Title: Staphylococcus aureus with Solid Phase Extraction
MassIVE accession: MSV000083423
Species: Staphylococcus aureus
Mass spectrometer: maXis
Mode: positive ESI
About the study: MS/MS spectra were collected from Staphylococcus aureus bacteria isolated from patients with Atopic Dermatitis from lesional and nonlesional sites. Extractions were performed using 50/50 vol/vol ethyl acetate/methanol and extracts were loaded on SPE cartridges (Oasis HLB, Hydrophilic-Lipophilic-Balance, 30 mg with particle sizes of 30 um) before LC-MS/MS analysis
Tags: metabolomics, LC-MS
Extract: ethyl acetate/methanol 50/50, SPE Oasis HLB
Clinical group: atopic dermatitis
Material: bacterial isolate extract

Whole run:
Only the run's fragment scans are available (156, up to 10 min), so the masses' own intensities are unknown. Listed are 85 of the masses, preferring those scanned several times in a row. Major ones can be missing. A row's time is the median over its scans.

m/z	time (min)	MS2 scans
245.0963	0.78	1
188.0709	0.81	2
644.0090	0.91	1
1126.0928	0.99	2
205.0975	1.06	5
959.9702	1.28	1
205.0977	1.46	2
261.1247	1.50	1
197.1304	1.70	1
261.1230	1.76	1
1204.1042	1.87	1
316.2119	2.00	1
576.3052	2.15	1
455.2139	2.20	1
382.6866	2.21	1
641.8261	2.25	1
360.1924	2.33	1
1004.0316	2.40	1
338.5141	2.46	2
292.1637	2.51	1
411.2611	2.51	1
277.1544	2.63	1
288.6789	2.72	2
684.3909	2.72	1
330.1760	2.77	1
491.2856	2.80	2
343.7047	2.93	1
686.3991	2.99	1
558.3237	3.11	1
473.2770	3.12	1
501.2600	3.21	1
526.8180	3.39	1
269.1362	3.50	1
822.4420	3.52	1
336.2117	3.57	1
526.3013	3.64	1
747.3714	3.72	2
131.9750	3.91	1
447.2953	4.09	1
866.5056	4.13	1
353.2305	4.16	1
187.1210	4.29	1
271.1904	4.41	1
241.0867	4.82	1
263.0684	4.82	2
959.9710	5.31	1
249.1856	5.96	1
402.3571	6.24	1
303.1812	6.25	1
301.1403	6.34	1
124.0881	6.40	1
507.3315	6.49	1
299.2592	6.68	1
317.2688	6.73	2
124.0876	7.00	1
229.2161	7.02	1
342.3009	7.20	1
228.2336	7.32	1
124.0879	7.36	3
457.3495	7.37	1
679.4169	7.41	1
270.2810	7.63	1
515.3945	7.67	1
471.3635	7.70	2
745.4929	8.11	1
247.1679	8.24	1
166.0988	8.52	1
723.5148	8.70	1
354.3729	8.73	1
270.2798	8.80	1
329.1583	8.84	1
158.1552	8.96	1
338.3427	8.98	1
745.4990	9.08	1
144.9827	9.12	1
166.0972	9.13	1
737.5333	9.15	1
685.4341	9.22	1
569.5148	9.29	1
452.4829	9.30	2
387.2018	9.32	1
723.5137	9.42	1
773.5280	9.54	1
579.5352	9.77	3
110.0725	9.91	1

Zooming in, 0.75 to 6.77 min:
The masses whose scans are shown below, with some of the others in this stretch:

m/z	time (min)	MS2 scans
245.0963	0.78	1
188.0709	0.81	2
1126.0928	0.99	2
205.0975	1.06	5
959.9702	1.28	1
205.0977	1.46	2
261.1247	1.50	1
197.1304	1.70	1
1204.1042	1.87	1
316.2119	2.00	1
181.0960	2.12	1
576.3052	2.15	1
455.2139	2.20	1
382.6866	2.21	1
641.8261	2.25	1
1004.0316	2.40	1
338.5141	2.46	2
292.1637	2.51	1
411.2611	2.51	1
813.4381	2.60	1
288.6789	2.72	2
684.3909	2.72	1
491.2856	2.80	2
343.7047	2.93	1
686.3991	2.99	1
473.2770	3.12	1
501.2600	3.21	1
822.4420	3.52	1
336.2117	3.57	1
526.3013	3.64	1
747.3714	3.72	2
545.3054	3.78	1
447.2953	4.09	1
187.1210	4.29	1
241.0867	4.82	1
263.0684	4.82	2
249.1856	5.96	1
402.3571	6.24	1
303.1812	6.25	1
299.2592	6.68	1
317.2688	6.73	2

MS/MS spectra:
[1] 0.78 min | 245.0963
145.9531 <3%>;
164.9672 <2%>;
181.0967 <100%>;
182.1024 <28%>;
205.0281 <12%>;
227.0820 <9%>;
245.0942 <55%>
C10H17N2O3S+; most likely C10H16N2O3S as [M+H]+. No structure assigned.
Peak formulas, by exact mass:
245.0942 precursor
227.0820 C10H15N2O2S+ (H2O lost)
181.0967 C9H13N2O2+ (CH4OS lost)

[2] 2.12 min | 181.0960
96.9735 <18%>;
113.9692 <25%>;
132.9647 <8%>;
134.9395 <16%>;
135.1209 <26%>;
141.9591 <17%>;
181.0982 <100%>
Best ion formula, uncertain: C9H13N2O2+. Possibly formed in the source. Some main peaks are unassigned, so the spectrum may be mixed.

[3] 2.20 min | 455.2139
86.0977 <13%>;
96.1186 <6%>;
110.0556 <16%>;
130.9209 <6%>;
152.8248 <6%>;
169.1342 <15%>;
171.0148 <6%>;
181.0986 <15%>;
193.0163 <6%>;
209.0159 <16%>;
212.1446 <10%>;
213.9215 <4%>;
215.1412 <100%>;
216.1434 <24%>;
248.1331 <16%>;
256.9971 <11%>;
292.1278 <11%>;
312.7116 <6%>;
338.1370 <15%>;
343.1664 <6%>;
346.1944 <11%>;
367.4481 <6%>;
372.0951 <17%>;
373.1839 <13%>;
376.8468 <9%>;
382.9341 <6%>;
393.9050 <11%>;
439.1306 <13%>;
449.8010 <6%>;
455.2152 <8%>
Composition C20H31N4O8+; not identified further. A better scan would help confirm this.
Ranked candidates for C20H32N4O9 [M+H-H2O]+:
CC(C)C(NC(=O)C1CCCN1C(=O)C(CCC(=O)O)NC(=O)C(N)CCC(=O)O)C(=O)O (in silico): 0.17
something else: 0.83
Peak formulas, by exact mass:
455.2152 precursor
346.1944 C15H28N3O6+ (C5H3NO2 lost)
343.1664 C19H23N2O4+
292.1278 C14H18N3O4+ (C6H13NO4 lost)
215.1412 C15H19O+
212.1446 C15H18N+
181.0986 C14H13+
169.1342 C9H17N2O+
86.0977 C5H12N+

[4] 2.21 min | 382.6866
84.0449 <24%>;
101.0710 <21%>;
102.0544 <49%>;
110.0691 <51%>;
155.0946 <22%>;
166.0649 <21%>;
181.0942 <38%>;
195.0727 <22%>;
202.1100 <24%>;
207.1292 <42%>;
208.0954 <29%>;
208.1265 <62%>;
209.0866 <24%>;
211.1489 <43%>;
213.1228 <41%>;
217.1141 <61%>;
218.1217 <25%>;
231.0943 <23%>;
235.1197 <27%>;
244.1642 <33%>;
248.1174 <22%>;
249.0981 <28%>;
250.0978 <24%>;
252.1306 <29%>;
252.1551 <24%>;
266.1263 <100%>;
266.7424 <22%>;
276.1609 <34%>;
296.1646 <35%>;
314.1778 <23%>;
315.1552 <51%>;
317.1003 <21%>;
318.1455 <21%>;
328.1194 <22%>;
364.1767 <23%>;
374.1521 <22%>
Low-mass fragments fit 102.0544 C4H8NO2+, 101.0710 C4H9N2O+, 84.0449 C4H6NO+.

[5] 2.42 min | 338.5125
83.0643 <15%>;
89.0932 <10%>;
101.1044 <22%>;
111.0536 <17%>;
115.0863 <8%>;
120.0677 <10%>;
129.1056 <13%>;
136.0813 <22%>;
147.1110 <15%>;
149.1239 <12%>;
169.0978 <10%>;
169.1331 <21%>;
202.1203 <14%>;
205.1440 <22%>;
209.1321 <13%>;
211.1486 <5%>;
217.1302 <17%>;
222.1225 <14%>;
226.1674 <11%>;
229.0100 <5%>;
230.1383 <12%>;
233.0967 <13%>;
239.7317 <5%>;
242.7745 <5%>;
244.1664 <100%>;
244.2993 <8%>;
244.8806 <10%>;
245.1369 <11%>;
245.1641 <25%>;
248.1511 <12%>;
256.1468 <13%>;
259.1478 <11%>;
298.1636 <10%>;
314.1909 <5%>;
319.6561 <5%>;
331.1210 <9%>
Low-mass fragments fit 115.0863 C5H11N2O+.

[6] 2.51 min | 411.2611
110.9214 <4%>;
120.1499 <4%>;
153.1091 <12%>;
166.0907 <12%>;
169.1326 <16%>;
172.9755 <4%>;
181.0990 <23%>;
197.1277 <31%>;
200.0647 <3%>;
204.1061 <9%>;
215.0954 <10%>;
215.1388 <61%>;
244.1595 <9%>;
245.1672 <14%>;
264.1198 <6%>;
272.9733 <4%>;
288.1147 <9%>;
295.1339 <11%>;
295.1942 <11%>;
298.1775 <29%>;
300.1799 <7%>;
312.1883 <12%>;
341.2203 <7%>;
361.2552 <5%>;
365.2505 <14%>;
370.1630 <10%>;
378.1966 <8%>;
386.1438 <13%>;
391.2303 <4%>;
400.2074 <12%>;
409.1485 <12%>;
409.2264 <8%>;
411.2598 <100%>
Best ion formula, uncertain: C20H35N4O5+. A better scan would help confirm this.
Peak formulas, by exact mass:
411.2598 precursor
365.2505 C19H33N4O3+ (CH2O2 lost)
341.2203 C16H29N4O4+ (C4H6O lost)
312.1883 C15H26N3O4+ (C5H9NO lost)
295.1942 C11H27N4O5+ (C9H8 lost)
264.1198 C14H18NO4+ (C6H17N3O lost)
215.1388 C10H19N2O3+ (C10H16N2O2 lost)
200.0647 C7H10N3O4+
197.1277 C10H17N2O2+
181.0990 C14H13+
169.1326 C9H17N2O+

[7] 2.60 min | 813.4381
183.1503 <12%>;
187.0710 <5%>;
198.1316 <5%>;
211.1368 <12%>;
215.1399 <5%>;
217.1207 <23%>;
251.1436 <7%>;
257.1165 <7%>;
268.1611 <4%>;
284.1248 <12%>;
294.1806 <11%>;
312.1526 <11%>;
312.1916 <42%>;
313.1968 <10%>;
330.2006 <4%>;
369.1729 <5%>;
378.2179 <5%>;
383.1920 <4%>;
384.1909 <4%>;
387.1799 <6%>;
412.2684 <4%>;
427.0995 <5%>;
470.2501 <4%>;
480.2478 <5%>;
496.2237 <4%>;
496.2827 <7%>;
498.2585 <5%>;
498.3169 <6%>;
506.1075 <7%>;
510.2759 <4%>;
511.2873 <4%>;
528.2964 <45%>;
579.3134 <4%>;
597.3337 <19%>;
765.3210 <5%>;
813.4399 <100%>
Best ion formula, uncertain: C36H61N8O13+. A better scan would help confirm this.
Peak formulas, by exact mass:
813.4399 precursor
506.1075 C15H20N7O13+
294.1806 C15H24N3O3+
268.1611 C8H22N5O5+
183.1503 C10H19N2O+

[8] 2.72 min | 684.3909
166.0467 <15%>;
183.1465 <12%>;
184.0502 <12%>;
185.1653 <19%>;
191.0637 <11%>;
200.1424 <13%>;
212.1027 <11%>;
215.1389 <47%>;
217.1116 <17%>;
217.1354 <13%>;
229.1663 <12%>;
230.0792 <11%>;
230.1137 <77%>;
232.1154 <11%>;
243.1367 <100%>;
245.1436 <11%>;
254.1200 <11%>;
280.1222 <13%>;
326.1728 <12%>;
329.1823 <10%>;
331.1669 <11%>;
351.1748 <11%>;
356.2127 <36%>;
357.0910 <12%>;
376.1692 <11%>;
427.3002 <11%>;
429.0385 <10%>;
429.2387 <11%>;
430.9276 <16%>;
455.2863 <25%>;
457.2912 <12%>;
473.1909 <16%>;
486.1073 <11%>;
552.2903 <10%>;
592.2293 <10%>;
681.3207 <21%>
C31H54N7O10+; most likely C31H53N7O10 as [M+H]+. No structure assigned. Likely class: Carboxylic acids and derivatives. A better scan would help confirm this.
Peak formulas, by exact mass:
473.1909 C19H29N4O10+
280.1222 C8H18N5O6+
229.1663 C10H21N4O2+
215.1389 C10H19N2O3+
212.1027 C9H14N3O3+
200.1424 C14H18N+
185.1653 C10H21N2O+
184.0502 C10H6N3O+

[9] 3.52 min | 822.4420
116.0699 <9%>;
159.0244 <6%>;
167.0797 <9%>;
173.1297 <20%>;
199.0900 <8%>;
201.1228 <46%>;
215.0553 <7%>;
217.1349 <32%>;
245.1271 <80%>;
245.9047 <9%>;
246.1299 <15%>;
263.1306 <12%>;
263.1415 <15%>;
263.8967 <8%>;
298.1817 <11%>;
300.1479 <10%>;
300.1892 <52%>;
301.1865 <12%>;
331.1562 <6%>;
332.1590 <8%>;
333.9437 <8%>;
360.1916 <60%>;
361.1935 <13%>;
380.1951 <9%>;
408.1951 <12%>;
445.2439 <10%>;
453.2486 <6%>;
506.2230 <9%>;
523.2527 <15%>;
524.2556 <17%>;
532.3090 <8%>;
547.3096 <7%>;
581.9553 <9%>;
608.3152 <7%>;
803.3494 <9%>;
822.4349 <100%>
C42H60N7O10+; most likely C42H59N7O10 as [M+H]+. No structure assigned. A better scan would help confirm this.
Peak formulas, by exact mass:
822.4349 precursor
263.1415 C19H19O+
263.1306 C16H15N4+
245.1271 C14H17N2O2+
217.1349 C13H17N2O+
201.1228 C9H17N2O3+
173.1297 C8H17N2O2+
167.0797 C8H11N2O2+
116.0699 C5H10NO2+

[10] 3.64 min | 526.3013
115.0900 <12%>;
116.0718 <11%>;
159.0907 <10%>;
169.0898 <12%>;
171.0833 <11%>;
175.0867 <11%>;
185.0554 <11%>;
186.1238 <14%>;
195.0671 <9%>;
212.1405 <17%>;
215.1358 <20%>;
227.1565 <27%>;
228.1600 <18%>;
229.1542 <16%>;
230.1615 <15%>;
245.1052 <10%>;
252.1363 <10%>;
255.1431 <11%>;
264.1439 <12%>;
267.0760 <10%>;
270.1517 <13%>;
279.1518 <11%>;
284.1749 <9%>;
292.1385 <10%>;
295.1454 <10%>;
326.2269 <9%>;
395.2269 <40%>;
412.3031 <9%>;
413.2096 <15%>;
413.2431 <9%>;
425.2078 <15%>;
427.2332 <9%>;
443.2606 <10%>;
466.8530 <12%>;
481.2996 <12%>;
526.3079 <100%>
Low-mass fragments fit 116.0718 C5H10NO2+.

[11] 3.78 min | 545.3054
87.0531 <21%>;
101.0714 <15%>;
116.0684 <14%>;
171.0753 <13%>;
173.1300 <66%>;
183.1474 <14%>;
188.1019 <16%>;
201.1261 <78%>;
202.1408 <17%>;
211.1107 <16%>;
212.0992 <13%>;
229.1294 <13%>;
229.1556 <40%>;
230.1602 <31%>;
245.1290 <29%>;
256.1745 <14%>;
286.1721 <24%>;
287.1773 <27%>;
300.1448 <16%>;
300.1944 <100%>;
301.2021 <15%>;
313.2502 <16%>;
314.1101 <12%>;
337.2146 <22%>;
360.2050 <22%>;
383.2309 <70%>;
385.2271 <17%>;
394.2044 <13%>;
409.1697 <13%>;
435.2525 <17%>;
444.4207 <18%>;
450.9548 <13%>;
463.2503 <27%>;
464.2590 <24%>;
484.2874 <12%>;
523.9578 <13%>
Low-mass fragments fit 116.0684 C5H10NO2+, 101.0714 C4H9N2O+, 87.0531 C3H7N2O+.

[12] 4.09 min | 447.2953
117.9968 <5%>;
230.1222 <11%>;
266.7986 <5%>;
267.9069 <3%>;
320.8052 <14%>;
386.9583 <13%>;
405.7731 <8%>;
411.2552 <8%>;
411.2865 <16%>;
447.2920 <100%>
Best ion formula, uncertain: C21H44NaO8+. Another ion of the same compound would help confirm this.

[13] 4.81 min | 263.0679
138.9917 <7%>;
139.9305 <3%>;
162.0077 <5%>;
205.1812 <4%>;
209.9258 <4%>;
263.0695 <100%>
Composition C15H12NaO3+; not identified further. Another ion of the same compound would help confirm this.

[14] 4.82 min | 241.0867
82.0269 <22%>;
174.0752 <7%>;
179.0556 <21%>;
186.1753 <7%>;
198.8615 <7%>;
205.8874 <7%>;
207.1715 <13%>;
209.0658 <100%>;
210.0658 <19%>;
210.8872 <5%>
Composition C15H13O3+; not identified further. A better scan would help confirm this. Some main peaks are unassigned, so the spectrum may be mixed.

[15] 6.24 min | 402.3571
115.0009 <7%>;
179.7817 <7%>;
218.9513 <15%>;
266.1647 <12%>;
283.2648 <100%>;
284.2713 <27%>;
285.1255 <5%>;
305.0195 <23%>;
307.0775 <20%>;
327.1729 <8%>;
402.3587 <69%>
Tentatively 2-hexadecanoyloxyethyl-bis(2-hydroxyethyl)-methylazanium, CCCCCCCCCCCCCCCC(=O)OCC[N+](C)(CCO)CCO or a related isomer (C23H48NO4, [M]+). A better scan would help confirm this.
Peak formulas, by exact mass:
402.3587 precursor
283.2648 C18H35O2+ (C5H13NO2 lost)

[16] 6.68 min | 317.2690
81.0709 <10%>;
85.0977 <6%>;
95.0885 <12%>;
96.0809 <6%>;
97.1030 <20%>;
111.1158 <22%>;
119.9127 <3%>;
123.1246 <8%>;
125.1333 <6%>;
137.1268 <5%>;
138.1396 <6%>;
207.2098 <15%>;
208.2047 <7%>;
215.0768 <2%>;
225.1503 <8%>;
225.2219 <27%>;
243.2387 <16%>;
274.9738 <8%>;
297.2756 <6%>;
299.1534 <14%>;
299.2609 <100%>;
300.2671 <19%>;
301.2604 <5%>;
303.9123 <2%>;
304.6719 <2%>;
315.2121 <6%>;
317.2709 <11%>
Composition C18H37O4+; not identified further.

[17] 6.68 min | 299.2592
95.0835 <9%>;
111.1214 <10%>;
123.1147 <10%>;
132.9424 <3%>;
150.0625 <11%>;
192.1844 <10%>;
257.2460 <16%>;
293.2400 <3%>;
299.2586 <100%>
Best ion formula, uncertain: C18H35O3+. A better scan would help confirm this.
Peak formulas, by exact mass:
299.2586 precursor
257.2460 C16H33O2+ (C2H2O lost)
123.1147 C9H15+ (C9H20O3 lost)
95.0835 C7H11+

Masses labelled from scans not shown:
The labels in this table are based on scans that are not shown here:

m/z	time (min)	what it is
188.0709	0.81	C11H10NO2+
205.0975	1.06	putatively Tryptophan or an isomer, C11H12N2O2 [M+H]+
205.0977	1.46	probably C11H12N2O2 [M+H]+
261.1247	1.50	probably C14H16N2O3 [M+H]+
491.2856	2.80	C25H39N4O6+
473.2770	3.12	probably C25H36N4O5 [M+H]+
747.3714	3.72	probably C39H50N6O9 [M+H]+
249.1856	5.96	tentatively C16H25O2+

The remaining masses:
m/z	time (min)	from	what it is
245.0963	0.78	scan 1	probably C10H16N2O3S [M+H]+
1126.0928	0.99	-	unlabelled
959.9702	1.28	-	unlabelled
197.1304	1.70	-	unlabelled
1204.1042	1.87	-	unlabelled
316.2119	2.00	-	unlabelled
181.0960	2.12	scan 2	tentatively C9H13N2O2+ (the spectrum may be mixed)
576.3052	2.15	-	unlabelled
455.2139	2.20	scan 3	probably C20H31N4O8+
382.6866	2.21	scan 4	unlabelled
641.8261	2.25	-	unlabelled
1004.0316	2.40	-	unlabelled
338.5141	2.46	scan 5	unlabelled
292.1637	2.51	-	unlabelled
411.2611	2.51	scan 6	tentatively C20H35N4O5+
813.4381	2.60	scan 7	tentatively C36H61N8O13+
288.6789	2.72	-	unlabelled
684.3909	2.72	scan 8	probably C31H53N7O10 [M+H]+
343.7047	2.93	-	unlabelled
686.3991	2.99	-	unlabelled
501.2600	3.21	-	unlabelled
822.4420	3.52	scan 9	probably C42H59N7O10 [M+H]+
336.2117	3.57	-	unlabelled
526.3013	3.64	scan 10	unlabelled
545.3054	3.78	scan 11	unlabelled
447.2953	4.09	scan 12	tentatively C21H44NaO8+
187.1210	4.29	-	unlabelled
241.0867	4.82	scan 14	probably C15H13O3+ (the spectrum may be mixed)
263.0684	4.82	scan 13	probably C15H12NaO3+
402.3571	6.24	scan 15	tentatively 2-hexadecanoyloxyethyl-bis(2-hydroxyethyl)-methylazanium or an isomer, C23H48NO4 [M]+, usually a lab contaminant
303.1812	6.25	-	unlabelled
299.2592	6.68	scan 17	tentatively C18H35O3+
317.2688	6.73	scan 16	probably C18H37O4+